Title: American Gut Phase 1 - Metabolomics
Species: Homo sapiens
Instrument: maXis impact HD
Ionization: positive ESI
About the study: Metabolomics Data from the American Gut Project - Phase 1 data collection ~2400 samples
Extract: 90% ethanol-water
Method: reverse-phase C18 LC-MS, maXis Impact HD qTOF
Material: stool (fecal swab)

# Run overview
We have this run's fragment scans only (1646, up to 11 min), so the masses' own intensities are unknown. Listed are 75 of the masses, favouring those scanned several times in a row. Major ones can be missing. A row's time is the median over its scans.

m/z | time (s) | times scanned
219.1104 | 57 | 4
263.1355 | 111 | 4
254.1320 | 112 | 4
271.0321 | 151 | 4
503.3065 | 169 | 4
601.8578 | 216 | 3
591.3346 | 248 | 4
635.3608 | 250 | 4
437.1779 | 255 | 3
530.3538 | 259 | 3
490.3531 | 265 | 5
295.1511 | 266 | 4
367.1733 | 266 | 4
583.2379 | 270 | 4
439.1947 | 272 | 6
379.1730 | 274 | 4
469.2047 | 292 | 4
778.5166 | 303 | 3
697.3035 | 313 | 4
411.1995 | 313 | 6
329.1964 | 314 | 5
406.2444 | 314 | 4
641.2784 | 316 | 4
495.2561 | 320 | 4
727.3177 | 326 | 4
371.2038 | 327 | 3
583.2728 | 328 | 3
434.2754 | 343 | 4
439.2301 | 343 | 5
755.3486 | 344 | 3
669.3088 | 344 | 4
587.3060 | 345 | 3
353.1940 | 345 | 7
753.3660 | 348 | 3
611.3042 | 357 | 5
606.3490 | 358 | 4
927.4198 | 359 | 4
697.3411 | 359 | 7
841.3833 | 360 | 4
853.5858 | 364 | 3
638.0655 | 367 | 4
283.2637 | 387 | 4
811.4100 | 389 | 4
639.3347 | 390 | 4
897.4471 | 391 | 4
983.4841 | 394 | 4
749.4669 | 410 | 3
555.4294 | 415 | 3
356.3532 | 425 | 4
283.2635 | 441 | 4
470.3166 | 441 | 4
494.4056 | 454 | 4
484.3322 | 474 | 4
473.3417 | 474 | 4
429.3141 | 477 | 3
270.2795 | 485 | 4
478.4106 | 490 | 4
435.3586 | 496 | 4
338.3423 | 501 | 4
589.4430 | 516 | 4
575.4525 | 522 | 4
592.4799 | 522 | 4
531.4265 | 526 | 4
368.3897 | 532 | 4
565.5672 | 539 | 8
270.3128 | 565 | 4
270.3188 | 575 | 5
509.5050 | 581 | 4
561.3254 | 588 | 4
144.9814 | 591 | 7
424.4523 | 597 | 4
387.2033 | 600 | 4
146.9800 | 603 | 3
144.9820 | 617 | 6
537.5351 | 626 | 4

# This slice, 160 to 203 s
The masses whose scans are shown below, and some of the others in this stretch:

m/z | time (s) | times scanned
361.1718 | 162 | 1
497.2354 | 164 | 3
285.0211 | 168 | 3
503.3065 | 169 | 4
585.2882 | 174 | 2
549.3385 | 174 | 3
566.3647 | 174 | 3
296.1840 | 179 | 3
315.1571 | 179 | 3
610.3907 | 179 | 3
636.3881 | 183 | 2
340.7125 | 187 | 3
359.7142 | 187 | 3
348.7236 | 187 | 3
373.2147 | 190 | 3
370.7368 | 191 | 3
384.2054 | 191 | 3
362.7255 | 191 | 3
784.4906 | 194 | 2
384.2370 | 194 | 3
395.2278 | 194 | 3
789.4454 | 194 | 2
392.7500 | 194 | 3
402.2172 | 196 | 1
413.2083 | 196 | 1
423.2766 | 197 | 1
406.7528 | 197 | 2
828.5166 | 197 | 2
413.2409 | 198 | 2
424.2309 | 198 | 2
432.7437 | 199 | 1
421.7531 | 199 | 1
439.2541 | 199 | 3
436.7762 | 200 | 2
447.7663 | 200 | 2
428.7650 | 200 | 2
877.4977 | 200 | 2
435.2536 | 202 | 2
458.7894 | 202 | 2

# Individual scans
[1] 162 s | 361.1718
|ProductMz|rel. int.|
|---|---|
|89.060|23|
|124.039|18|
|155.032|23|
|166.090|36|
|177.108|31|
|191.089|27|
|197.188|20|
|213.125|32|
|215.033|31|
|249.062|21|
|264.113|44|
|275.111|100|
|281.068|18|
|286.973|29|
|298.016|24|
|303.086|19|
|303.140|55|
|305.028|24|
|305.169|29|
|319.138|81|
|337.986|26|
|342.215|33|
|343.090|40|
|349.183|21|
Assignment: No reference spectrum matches. No formula scored well. Small ions: 124.039 C6H6NO2+, 89.060 C4H9O2+. Possible markers: 89.060 (polyethylene glycol unit).

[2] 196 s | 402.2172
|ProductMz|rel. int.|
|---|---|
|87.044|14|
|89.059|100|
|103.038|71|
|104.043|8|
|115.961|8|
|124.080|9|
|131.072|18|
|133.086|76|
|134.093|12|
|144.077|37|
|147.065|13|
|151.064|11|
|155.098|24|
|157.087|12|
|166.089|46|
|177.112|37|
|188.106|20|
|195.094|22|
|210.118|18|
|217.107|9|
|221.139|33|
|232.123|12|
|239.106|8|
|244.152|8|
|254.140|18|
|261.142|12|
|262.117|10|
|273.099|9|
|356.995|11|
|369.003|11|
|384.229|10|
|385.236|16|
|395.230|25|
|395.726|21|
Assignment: Reads as magnesium adduct ion (MgC12H34N4O9+). Estimated probability 0.68.

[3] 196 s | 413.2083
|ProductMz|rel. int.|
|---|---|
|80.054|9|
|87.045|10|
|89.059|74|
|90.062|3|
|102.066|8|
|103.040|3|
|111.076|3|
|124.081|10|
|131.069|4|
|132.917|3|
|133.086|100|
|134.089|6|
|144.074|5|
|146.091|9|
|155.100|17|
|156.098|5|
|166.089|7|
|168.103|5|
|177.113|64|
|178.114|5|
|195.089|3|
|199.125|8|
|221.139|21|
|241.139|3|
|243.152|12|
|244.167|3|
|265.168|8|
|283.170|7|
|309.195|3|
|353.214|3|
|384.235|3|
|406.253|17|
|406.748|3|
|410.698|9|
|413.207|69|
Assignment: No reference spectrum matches. No formula scored well. Small ions: 89.059 C4H9O2+. Possible markers: 89.059 (polyethylene glycol unit).

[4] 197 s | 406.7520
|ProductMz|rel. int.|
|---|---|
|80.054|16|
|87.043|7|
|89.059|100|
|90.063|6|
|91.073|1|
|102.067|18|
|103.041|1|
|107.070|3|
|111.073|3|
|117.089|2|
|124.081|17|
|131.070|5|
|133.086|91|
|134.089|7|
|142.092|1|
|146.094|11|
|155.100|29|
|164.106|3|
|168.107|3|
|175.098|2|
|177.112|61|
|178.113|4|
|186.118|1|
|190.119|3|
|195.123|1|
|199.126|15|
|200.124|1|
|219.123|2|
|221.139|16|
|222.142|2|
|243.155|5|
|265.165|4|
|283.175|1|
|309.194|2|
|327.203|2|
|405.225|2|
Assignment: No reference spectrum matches. No formula scored well. Small ions: 89.059 C4H9O2+, 87.043 C4H7O2+. Possible markers: 89.059 (polyethylene glycol unit).

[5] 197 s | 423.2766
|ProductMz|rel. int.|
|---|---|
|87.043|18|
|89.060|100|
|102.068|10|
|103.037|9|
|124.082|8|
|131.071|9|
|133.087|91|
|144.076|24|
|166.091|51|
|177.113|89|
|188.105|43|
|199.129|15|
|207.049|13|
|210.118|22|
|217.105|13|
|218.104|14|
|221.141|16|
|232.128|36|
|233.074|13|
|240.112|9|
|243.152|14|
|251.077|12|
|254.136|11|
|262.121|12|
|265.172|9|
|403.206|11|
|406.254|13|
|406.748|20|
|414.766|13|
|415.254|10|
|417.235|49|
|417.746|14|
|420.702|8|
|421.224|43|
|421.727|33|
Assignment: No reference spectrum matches. No formula scored well. Small ions: 89.060 C4H9O2+, 87.043 C4H7O2+. Possible markers: 89.060 (polyethylene glycol unit).

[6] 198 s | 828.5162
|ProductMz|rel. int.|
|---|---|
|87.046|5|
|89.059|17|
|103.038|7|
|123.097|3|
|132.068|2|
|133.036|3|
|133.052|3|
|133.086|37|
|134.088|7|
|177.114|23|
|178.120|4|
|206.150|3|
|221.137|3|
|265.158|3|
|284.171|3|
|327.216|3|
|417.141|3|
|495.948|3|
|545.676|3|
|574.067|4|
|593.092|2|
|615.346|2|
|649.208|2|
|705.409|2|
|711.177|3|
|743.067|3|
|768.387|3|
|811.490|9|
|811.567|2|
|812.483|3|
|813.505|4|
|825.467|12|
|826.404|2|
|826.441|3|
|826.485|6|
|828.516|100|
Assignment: Assigned ions: 811.490 C36H75O19+, 327.216 C18H31O5+, 221.137 C10H21O5+, 89.059 C4H9O2+. Tentative composition C36H78NO19+. Estimated probability 0.74.

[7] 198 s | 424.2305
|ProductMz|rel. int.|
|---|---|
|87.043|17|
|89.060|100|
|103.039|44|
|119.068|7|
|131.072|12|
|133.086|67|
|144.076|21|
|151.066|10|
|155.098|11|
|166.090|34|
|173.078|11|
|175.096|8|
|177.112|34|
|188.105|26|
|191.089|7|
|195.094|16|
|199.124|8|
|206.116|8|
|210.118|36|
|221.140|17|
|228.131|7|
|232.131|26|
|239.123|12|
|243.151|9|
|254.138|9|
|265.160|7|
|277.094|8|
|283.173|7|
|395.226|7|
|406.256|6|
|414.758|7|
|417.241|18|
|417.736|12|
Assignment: Reads as magnesium adduct ion (MgC16H37N4O5Cl+). Estimated probability 0.66.

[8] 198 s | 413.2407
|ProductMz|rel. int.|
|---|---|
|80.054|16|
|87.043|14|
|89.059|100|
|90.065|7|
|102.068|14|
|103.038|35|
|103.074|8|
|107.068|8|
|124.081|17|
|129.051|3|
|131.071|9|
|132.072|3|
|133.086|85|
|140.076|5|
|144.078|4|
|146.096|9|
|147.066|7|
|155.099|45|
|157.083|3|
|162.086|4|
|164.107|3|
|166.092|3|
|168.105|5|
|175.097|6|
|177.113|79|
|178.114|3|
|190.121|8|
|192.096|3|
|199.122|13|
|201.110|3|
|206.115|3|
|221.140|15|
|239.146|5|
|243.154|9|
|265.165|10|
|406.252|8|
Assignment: Reads as magnesium adduct ion (MgC15H39N3O6S+). Estimated probability 0.61.

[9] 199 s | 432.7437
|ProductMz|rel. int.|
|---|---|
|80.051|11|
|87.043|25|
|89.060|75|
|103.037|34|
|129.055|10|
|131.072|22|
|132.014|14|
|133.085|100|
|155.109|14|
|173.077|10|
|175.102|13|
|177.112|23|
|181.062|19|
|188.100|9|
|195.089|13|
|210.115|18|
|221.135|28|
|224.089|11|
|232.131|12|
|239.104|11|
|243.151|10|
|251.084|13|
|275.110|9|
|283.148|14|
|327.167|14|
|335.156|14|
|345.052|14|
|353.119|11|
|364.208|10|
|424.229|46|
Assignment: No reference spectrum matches. No formula scored well. Small ions: 129.055 C6H9O3+, 89.060 C4H9O2+. Possible markers: 89.060 (polyethylene glycol unit).

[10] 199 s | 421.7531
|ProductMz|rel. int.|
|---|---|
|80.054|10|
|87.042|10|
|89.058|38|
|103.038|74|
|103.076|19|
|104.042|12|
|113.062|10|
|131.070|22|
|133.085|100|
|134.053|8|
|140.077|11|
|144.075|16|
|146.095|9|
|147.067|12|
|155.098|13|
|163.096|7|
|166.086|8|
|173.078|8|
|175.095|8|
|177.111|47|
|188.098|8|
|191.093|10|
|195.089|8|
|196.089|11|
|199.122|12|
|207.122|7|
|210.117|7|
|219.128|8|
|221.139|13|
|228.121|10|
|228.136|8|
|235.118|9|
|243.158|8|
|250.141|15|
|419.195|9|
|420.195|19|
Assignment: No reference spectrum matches. No formula scored well. Small ions: 103.076 C5H11O2+, 103.038 C4H7O3+.

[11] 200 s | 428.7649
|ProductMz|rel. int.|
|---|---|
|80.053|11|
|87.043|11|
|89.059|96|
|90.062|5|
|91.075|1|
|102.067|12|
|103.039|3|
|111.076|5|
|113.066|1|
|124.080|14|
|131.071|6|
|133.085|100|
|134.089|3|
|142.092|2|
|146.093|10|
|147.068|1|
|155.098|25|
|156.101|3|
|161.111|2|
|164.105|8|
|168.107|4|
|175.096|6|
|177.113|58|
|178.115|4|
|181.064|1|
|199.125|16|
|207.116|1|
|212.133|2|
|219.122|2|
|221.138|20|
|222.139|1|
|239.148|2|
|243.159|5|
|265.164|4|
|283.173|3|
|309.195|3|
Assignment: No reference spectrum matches. No formula scored well. Small ions: 131.071 C6H11O3+, 89.059 C4H9O2+, 87.043 C4H7O2+. Possible markers: 89.059 (polyethylene glycol unit).

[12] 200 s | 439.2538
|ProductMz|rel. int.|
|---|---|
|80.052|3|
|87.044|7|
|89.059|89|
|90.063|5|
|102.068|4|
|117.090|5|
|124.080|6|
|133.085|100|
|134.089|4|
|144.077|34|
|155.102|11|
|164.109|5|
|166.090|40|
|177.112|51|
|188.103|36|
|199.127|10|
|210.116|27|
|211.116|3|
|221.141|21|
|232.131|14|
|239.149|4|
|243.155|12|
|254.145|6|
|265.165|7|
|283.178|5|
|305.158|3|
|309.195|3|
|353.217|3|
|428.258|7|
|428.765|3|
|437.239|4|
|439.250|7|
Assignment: Tentative composition C20H39O10+. Another ion of the same compound would help confirm this. Estimated probability 0.72.

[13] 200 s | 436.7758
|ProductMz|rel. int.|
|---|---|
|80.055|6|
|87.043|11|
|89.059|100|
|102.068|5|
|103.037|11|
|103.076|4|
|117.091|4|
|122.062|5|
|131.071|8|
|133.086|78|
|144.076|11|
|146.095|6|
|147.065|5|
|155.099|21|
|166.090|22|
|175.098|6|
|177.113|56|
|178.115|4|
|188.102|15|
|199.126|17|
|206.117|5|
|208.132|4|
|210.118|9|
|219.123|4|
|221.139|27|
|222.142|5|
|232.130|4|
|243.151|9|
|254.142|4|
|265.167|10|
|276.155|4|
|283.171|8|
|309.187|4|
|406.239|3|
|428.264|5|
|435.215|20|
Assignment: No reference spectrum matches. No formula scored well. Small ions: 144.076 C5H10N3O2+, 89.059 C4H9O2+, 87.043 C4H7O2+. Possible markers: 89.059 (polyethylene glycol unit).

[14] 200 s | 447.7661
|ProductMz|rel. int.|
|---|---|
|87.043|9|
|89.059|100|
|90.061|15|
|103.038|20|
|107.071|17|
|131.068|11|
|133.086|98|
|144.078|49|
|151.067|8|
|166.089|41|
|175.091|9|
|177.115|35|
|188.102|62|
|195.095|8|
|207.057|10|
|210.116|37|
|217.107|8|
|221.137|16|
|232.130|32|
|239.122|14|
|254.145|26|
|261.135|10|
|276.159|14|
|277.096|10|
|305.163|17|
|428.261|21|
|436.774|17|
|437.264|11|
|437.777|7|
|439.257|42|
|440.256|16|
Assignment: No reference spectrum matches. No formula scored well. Small ions: 107.071 C4H11O3+, 103.038 C4H7O3+, 89.059 C4H9O2+, 87.043 C4H7O2+. Possible markers: 89.059 (polyethylene glycol unit).

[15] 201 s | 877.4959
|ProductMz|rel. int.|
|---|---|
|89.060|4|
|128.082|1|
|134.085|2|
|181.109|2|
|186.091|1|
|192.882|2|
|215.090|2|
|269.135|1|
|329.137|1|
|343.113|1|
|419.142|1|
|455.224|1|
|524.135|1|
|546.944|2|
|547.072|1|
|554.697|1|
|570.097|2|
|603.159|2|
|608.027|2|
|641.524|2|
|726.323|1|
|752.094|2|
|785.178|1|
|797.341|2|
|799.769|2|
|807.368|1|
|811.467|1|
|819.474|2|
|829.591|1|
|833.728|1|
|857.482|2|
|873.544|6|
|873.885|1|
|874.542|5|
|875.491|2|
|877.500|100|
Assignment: Tentative composition C38H78NaO20+. Another ion of the same compound would help confirm this.

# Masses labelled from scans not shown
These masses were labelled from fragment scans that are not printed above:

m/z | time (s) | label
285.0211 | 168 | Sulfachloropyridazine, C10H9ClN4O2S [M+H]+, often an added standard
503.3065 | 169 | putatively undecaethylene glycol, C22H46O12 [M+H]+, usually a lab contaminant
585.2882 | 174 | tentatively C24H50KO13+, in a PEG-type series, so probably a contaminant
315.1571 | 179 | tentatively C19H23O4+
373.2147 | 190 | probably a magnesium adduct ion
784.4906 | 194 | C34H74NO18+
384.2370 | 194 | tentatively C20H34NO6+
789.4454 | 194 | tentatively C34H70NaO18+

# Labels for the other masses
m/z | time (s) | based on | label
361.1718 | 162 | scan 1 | not assigned
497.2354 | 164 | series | probably a PEG-type polymer or detergent, in a series 44.026 Da apart in neutral mass
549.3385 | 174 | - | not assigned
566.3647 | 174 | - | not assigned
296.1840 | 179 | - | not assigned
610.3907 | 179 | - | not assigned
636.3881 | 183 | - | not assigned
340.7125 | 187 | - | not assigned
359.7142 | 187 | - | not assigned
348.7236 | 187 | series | probably a PEG-type polymer or detergent, in a series 44.026 Da apart in neutral mass
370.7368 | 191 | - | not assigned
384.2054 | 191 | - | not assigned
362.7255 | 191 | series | probably a PEG-type polymer or detergent, in a series 44.026 Da apart in neutral mass
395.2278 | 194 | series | probably a PEG-type polymer or detergent, in a series 44.026 Da apart in neutral mass
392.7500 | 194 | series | probably a PEG-type polymer or detergent, in a series 44.026 Da apart in neutral mass
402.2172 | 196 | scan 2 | probably a magnesium adduct ion, in a PEG-type series, so probably a contaminant
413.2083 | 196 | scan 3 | not assigned
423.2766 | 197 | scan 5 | not assigned
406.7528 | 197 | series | probably a PEG-type polymer or detergent, in a series 44.026 Da apart in neutral mass
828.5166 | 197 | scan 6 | tentatively C36H78NO19+
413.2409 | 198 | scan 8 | probably a magnesium adduct ion, in a PEG-type series, so probably a contaminant
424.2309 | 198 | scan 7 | probably a magnesium adduct ion, in a PEG-type series, so probably a contaminant
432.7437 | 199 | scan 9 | not assigned
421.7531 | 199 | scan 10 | not assigned
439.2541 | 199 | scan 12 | tentatively C20H39O10+, in a PEG-type series, so probably a contaminant
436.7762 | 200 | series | probably a PEG-type polymer or detergent, in a series 44.026 Da apart in neutral mass
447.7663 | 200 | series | probably a PEG-type polymer or detergent, in a series 44.026 Da apart in neutral mass
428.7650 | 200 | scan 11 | not assigned
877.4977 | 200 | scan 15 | tentatively C38H78NaO20+
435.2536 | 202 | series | probably a PEG-type polymer or detergent, in a series 44.026 Da apart in neutral mass
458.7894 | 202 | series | probably a PEG-type polymer or detergent, in a series 44.026 Da apart in neutral mass